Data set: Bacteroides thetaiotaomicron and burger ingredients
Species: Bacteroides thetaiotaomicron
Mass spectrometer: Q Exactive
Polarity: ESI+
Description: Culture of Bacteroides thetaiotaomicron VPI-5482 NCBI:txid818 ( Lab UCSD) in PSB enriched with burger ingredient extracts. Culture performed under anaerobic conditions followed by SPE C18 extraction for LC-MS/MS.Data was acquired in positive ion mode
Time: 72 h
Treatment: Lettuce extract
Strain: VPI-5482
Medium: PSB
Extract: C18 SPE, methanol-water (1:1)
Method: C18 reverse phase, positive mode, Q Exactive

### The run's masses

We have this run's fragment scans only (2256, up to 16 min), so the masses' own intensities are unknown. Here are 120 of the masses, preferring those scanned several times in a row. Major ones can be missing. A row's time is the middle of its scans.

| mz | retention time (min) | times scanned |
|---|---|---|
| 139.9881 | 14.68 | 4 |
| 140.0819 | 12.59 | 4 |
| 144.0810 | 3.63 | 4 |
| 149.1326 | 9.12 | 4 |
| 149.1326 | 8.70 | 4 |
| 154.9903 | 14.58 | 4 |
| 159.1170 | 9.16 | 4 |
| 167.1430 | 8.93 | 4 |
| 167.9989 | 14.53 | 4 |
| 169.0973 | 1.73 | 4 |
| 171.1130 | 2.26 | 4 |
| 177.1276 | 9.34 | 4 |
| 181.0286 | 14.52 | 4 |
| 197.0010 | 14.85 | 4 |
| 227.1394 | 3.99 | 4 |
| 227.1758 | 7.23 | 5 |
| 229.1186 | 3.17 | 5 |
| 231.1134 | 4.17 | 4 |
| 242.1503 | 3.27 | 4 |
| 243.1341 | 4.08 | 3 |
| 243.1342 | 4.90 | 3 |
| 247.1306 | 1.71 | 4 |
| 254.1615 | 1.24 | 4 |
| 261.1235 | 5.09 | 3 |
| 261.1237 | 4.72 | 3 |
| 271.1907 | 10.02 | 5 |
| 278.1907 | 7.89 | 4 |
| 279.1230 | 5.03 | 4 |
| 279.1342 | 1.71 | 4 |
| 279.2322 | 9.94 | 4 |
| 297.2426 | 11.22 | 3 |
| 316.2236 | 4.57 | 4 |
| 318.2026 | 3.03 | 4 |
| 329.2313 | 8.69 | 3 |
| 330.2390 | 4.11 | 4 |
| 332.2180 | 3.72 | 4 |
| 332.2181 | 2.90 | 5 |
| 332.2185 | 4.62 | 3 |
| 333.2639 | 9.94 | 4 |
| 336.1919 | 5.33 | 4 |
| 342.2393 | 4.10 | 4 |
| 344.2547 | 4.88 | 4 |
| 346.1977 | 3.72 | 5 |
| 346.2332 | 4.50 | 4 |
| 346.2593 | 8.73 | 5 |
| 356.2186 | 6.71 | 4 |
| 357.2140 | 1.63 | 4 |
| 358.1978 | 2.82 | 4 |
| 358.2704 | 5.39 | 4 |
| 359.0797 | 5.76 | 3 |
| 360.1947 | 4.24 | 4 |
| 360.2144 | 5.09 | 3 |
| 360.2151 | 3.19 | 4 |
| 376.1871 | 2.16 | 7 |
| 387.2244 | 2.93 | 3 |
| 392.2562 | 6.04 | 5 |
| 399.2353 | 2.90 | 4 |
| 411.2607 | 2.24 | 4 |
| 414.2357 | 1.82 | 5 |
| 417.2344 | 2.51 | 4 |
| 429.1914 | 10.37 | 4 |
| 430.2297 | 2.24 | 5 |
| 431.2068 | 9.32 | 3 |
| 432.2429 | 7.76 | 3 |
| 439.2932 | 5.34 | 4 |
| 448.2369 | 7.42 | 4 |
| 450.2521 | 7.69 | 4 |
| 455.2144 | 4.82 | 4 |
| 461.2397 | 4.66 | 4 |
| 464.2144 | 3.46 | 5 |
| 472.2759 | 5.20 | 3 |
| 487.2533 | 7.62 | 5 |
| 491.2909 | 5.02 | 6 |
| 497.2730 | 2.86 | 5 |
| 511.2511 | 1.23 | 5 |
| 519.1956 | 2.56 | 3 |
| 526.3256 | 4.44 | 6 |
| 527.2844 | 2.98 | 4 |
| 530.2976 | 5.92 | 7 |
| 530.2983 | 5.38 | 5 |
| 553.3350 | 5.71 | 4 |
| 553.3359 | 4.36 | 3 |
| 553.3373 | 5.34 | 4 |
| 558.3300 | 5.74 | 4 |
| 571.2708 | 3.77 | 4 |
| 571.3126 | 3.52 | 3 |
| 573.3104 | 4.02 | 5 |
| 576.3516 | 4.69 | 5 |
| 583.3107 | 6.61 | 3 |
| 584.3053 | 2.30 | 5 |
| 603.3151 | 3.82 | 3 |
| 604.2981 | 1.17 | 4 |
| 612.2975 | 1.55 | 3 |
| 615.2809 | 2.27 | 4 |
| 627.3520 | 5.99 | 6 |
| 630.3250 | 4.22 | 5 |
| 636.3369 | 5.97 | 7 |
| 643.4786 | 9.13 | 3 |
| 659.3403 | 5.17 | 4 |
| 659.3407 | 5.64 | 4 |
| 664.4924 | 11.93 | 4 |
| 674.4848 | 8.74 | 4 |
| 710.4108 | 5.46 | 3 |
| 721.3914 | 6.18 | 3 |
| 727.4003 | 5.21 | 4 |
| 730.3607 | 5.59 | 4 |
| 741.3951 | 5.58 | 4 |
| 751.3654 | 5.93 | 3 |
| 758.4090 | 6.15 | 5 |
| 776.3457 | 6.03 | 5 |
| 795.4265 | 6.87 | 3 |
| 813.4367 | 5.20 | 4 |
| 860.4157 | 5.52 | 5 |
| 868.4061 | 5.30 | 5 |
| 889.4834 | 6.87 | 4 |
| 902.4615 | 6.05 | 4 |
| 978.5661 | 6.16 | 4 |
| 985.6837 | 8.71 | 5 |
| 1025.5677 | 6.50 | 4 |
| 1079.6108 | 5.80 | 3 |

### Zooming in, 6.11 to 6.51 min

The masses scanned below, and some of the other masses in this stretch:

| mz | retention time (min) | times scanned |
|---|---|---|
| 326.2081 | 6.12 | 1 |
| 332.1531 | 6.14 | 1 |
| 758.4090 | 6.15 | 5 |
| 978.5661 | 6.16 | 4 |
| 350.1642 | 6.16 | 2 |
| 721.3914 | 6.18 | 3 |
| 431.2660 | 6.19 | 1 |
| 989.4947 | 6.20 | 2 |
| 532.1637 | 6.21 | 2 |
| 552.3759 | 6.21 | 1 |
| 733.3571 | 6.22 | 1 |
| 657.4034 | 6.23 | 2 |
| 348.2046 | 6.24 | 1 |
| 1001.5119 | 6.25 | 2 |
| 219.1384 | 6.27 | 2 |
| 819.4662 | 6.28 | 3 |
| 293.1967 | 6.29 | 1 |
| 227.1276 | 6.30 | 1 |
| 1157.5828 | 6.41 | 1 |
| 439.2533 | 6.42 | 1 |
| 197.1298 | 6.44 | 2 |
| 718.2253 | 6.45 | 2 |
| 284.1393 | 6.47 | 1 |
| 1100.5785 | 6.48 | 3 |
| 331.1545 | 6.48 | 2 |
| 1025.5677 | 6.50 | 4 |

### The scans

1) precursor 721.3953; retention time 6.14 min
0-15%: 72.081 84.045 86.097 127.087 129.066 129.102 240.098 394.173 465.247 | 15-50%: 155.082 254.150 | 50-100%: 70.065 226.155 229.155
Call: Small ions: 155.082 C7H11N2O2+, 129.102 C6H13N2O+, 129.066 C5H9N2O2+, 127.087 C6H11N2O+, 86.097 C5H12N+, 84.045 C4H6NO+, 72.081 C4H10N+, 70.065 C4H8N+. Commonly read as 70.065 (proline immonium), though other structures fit.

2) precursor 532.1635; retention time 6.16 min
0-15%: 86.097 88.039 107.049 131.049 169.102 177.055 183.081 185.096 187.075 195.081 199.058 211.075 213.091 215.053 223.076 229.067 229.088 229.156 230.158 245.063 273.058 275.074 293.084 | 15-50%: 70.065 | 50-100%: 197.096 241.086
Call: Best ion formula, uncertain: C26H30NO9S+. Confidence 0.66.
Fragment ions:
m/z 70.065 C4H8N+
m/z 86.097 C5H12N+
m/z 88.039 C3H6NO2+
m/z 107.049 C7H7O+
m/z 131.049 C9H7O+
m/z 169.102 C13H13+
m/z 177.055 C10H9O3+
m/z 183.081 C13H11O+
m/z 185.096 C13H13O+
m/z 187.075 C12H11O2+
m/z 195.081 C14H11O+
m/z 197.096 C14H13O+
m/z 199.058 C13H11S+
m/z 211.075 C14H11O2+
m/z 213.091 C14H13O2+
m/z 215.053 C13H11OS+
m/z 223.076 C15H11O2+
m/z 241.086 C15H13O3+
m/z 245.063 C14H13O2S+
m/z 273.058 C15H13O3S+
m/z 275.074 C15H15O3S+
m/z 293.084 C15H17O4S+

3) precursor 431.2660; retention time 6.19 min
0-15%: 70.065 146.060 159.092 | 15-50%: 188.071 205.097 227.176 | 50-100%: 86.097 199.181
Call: C23H35N4O4+; most likely C23H34N4O4 as [M+H]+. No structure assigned. Confidence 1.00. Likely class: Polypeptides.
Possible structures for C23H34N4O4 [M+H]+ (probability):
CC(C)CC(N)C(=O)NC(CC(C)C)C(=O)NC(Cc1c[nH]c2ccccc12)C(=O)O 0.17
CCC(C)C(N)C(=O)NC(CC(C)C)C(=O)NC(Cc1c[nH]c2ccccc12)C(=O)O 0.12
CCC(C)C(NC(=O)C(N)CC(C)C)C(=O)NC(Cc1c[nH]c2ccccc12)C(=O)O 0.10
CCC(C)C(N)C(=O)NC(C(=O)NC(Cc1c[nH]c2ccccc12)C(=O)O)C(C)CC 0.08
none of these 0.53
Fragment ions:
m/z 70.065 C4H8N+
m/z 86.097 C5H12N+
m/z 146.060 C9H8NO+
m/z 159.092 C10H11N2+
m/z 188.071 C11H10NO2+
m/z 199.181 C11H23N2O+
m/z 205.097 C11H13N2O2+
m/z 227.176 C12H23N2O2+

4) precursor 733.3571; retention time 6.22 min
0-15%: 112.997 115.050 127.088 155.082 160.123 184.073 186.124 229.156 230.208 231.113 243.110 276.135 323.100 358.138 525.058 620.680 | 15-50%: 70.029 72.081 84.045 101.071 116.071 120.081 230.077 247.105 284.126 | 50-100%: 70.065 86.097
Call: Best ion formula, uncertain: C38H49N6O9+. This ion alone may not settle the call. Confidence 0.55.
Fragment ions:
m/z 70.029 C3H4NO+
m/z 70.065 C4H8N+
m/z 72.081 C4H10N+
m/z 84.045 C4H6NO+
m/z 86.097 C5H12N+
m/z 101.071 C4H9N2O+
m/z 115.050 C4H7N2O2+
m/z 116.071 C5H10NO2+
m/z 120.081 C8H10N+
m/z 127.088 C6H11N2O+
m/z 155.082 C7H11N2O2+
m/z 186.124 C8H16N3O2+
m/z 229.156 C11H21N2O3+
m/z 230.077 C8H12N3O5+
m/z 231.113 C13H15N2O2+
m/z 243.110 C9H15N4O4+
m/z 247.105 C8H15N4O5+
m/z 276.135 C14H18N3O3+
m/z 284.126 C14H20O6+•
m/z 323.100 C13H15N4O6+

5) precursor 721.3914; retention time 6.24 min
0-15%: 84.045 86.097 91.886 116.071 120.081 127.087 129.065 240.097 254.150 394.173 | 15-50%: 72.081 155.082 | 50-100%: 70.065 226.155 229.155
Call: Best ion formula, uncertain: C33H53N8O10+. Confidence 0.63.
Fragment ions:
m/z 70.065 C4H8N+
m/z 72.081 C4H10N+
m/z 84.045 C4H6NO+
m/z 86.097 C5H12N+
m/z 116.071 C5H10NO2+
m/z 120.081 C8H10N+
m/z 127.087 C6H11N2O+
m/z 129.065 C5H9N2O2+
m/z 155.082 C7H11N2O2+
m/z 226.155 C11H20N3O2+
m/z 229.155 C11H21N2O3+
m/z 240.097 C10H14N3O4+
m/z 254.150 C12H20N3O3+
m/z 394.173 C17H24N5O6+

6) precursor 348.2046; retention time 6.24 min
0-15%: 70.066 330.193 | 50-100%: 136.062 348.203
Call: C17H26N5O3+; most likely C17H25N5O3 as [M+H]+. No structure assigned. Confidence 0.81.
Fragment ions:
m/z 70.066 C4H8N+
m/z 136.062 C5H6N5+
m/z 330.193 C17H24N5O2+ (H2O lost)
m/z 348.203 C17H26N5O3+ precursor

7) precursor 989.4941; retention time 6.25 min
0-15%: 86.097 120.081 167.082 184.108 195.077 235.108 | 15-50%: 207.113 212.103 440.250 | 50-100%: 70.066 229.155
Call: Best ion formula, uncertain: C45H69N10O15+. Confidence 0.81.
Fragment ions:
m/z 70.066 C4H8N+
m/z 86.097 C5H12N+
m/z 120.081 C8H10N+
m/z 167.082 C8H11N2O2+
m/z 184.108 C8H14N3O2+
m/z 195.077 C9H11N2O3+
m/z 207.113 C11H15N2O2+
m/z 212.103 C9H14N3O3+
m/z 229.155 C11H21N2O3+
m/z 235.108 C12H15N2O3+

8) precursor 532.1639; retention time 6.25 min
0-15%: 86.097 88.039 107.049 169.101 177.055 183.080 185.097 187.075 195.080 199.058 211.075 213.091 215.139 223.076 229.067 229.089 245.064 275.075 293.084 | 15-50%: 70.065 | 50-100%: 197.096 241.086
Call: Best ion formula, uncertain: C26H30NO9S+. Confidence 0.66.
Fragment ions:
m/z 70.065 C4H8N+
m/z 86.097 C5H12N+
m/z 88.039 C3H6NO2+
m/z 107.049 C7H7O+
m/z 169.101 C13H13+
m/z 177.055 C10H9O3+
m/z 183.080 C13H11O+
m/z 185.097 C13H13O+
m/z 187.075 C12H11O2+
m/z 195.080 C14H11O+
m/z 197.096 C14H13O+
m/z 199.058 C13H11S+
m/z 211.075 C14H11O2+
m/z 213.091 C14H13O2+
m/z 223.076 C15H11O2+
m/z 229.089 C11H17O3S+
m/z 241.086 C15H13O3+
m/z 245.064 C14H13O2S+
m/z 293.084 C15H17O4S+

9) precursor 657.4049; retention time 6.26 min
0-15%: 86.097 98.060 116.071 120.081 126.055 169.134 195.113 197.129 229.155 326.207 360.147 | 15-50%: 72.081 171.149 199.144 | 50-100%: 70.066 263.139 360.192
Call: Small ions: 171.149 C9H19N2O+, 169.134 C9H17N2O+, 126.055 C6H8NO2+, 120.081 C8H10N+, 98.060 C5H8NO+, 86.097 C5H12N+, 72.081 C4H10N+, 70.066 C4H8N+. Commonly read as 70.066 (proline immonium), though other structures fit.

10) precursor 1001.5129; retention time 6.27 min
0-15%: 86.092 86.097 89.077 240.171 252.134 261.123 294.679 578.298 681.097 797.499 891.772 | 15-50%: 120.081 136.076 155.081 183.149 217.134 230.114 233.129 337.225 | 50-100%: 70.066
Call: Tentatively CCC(C)C(NC(=O)C1CCCN1C(=O)CNC(=O)C1CCCN1C(=O)C(Cc1ccccc1)NC(=O)C1CCCN1C(=O)C(N)Cc1ccc(O)cc1)C(=O)N1CCCC1C(=O)NC(CC(N)=O)C(=O)O or a related isomer (C50H68N10O12, [M+H]+). Confidence 0.51.
Possible structures for C50H68N10O12 [M+H]+ (probability):
CCC(C)C(NC(=O)C1CCCN1C(=O)CNC(=O)C1CCCN1C(=O)C(Cc1ccccc1)NC(=O)C1CCCN1C(=O)C(N)Cc1ccc(O)cc1)C(=O)N1CCCC1C(=O)NC(CC(N)=O)C(=O)O 0.41
none of these 0.59
Fragment ions:
m/z 70.066 C4H8N+
m/z 86.097 C5H12N+
m/z 120.081 C8H10N+
m/z 136.076 C8H10NO+
m/z 155.081 C7H11N2O2+
m/z 183.149 C10H19N2O+
m/z 217.134 C13H17N2O+
m/z 233.129 C13H17N2O2+
m/z 240.171 C12H22N3O2+
m/z 252.134 C12H18N3O3+
m/z 337.225 C17H29N4O3+

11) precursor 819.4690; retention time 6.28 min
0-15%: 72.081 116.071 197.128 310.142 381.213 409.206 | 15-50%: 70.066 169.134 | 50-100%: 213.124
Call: Small ions: 169.134 C9H17N2O+, 116.071 C5H10NO2+, 72.081 C4H10N+, 70.066 C4H8N+. Commonly read as 70.066 (proline immonium), though other structures fit.

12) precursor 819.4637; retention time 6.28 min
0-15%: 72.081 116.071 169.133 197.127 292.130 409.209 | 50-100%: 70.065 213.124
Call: Small ions: 169.133 C9H17N2O+, 116.071 C5H10NO2+, 72.081 C4H10N+, 70.065 C4H8N+. Commonly read as 70.065 (proline immonium), though other structures fit.

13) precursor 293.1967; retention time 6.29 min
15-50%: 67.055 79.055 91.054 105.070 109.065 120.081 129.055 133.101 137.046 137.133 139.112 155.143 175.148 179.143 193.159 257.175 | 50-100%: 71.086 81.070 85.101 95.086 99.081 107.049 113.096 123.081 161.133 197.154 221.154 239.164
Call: Tentative formulas, best first: C14H29O6+, score 0.64. If right, neutral C14H28O6, [M+H]+. If C14H29O6+: assigned ions: 257.175 C14H25O4+, 239.164 C14H23O3+, 221.154 C14H21O2+, 197.154 C12H21O2+, 193.159 C13H21O+, 179.143 C12H19O+, 175.148 C13H19+, 161.133 C12H17+, 155.143 C10H19O+, 139.112 C9H15O+, 137.133 C10H17+, 133.101 C10H13+, 129.055 C6H9O3+, 123.081 C8H11O+, 113.096 C7H13O+, 109.065 C7H9O+, 107.049 C7H7O+, 105.070 C8H9+, 99.081 C6H11O+, 95.086 C7H11+, 91.054 C7H7+, 85.101 C6H13+, 81.070 C6H9+, 79.055 C6H7+, 71.086 C5H11+, 67.055 C5H7+. Neutral losses: 2 H2O to 257.175, 3 H2O to 239.164.

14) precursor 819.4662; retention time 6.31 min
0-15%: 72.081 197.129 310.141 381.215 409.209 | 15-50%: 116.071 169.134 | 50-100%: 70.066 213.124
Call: Small ions: 169.134 C9H17N2O+, 116.071 C5H10NO2+, 72.081 C4H10N+, 70.066 C4H8N+. Commonly read as 70.066 (proline immonium), though other structures fit.

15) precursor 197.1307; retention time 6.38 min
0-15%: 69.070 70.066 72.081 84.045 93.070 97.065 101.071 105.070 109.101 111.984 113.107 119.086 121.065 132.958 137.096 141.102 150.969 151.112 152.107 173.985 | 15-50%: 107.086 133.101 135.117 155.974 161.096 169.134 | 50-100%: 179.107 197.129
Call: Small ions: 151.112 C10H15O+, 135.117 C10H15+, 133.101 C10H13+, 121.065 C8H9O+, 109.101 C8H13+, 107.086 C8H11+, 105.070 C8H9+, 93.070 C7H9+, 72.081 C4H10N+, 70.066 C4H8N+, 69.070 C5H9+.

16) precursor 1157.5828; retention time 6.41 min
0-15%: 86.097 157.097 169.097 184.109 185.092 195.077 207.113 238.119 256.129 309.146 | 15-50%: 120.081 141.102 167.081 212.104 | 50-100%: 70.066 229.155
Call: Best ion formula, uncertain: C53H81N12O17+. Confidence 0.63.
Fragment ions:
m/z 70.066 C4H8N+
m/z 86.097 C5H12N+
m/z 120.081 C8H10N+
m/z 141.102 C7H13N2O+
m/z 157.097 C7H13N2O2+
m/z 167.081 C8H11N2O2+
m/z 169.097 C8H13N2O2+
m/z 184.109 C8H14N3O2+
m/z 185.092 C8H13N2O3+
m/z 195.077 C9H11N2O3+
m/z 207.113 C11H15N2O2+
m/z 212.104 C9H14N3O3+
m/z 229.155 C11H21N2O3+
m/z 238.119 C11H16N3O3+
m/z 256.129 C11H18N3O4+

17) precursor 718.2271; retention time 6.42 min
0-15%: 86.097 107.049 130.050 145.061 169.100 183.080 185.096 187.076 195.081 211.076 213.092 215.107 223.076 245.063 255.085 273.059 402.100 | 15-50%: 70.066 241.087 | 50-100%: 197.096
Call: Small ions: 145.061 C5H9N2O3+, 107.049 C7H7O+, 86.097 C5H12N+, 70.066 C4H8N+. Commonly read as 70.066 (proline immonium), though other structures fit.

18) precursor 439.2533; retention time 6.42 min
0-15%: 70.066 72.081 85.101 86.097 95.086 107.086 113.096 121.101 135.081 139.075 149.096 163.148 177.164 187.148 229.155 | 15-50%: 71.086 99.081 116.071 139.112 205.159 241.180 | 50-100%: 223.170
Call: Tentative formulas, best first: C19H36N4NaO6+, score 0.08. Small ions: 163.148 C12H19+, 139.112 C9H15O+, 135.081 C9H11O+, 121.101 C9H13+, 116.071 C5H10NO2+, 113.096 C7H13O+, 107.086 C8H11+, 99.081 C6H11O+, 86.097 C5H12N+, 71.086 C5H11+, 70.066 C4H8N+.

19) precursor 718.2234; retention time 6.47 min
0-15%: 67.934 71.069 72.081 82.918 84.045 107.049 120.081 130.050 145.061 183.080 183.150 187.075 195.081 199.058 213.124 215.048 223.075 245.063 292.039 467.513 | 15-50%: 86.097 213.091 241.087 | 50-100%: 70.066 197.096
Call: Small ions: 145.061 C5H9N2O3+, 130.050 C5H8NO3+, 120.081 C8H10N+, 107.049 C7H7O+, 86.097 C5H12N+, 84.045 C4H6NO+, 72.081 C4H10N+, 70.066 C4H8N+. Commonly read as 86.097 (leucine or isoleucine immonium), 70.066 (proline immonium), though other structures fit.

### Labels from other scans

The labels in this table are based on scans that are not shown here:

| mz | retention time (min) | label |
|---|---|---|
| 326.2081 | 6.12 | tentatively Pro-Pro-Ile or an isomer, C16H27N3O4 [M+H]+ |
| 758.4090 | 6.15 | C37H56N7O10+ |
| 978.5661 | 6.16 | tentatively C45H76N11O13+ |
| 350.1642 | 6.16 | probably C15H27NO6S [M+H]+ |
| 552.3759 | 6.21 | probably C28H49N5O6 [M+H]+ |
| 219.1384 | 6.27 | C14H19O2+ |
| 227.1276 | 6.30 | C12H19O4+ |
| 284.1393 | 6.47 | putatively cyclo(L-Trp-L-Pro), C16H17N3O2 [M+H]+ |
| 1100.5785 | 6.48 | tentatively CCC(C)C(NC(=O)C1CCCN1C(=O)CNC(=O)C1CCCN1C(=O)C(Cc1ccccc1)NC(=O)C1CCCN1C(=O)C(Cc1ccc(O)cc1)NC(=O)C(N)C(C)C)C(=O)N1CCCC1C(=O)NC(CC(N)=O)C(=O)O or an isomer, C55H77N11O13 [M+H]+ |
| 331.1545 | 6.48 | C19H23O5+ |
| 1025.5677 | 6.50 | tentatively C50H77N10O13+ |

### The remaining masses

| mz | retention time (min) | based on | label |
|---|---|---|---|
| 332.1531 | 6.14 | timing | probably [M+H-H2O]+ of the molecule that gives 350.1642 (C15H27NO6S) |
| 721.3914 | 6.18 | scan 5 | tentatively C33H53N8O10+ |
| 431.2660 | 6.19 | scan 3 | probably C23H34N4O4 [M+H]+ |
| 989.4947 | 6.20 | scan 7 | tentatively C45H69N10O15+ |
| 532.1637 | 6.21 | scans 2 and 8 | tentatively C26H30NO9S+ |
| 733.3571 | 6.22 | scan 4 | tentatively C38H49N6O9+ |
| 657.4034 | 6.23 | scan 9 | unlabelled |
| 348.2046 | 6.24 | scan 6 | probably C17H25N5O3 [M+H]+ |
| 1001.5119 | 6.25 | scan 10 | tentatively CCC(C)C(NC(=O)C1CCCN1C(=O)CNC(=O)C1CCCN1C(=O)C(Cc1ccccc1)NC(=O)C1CCCN1C(=O)C(N)Cc1ccc(O)cc1)C(=O)N1CCCC1C(=O)NC(CC(N)=O)C(=O)O or an isomer, C50H68N10O12 [M+H]+ |
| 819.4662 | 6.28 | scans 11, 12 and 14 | unlabelled |
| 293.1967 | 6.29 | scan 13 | unlabelled |
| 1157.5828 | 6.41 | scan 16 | tentatively C53H81N12O17+ |
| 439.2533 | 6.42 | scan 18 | unlabelled |
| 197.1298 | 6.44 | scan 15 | unlabelled |
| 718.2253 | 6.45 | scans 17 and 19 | unlabelled |

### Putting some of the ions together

- At 6.16 min, 2 masses probably come from one molecule, C15H27NO6S: 350.1642 [M+H]+ and 332.1531 [M+H-H2O]+.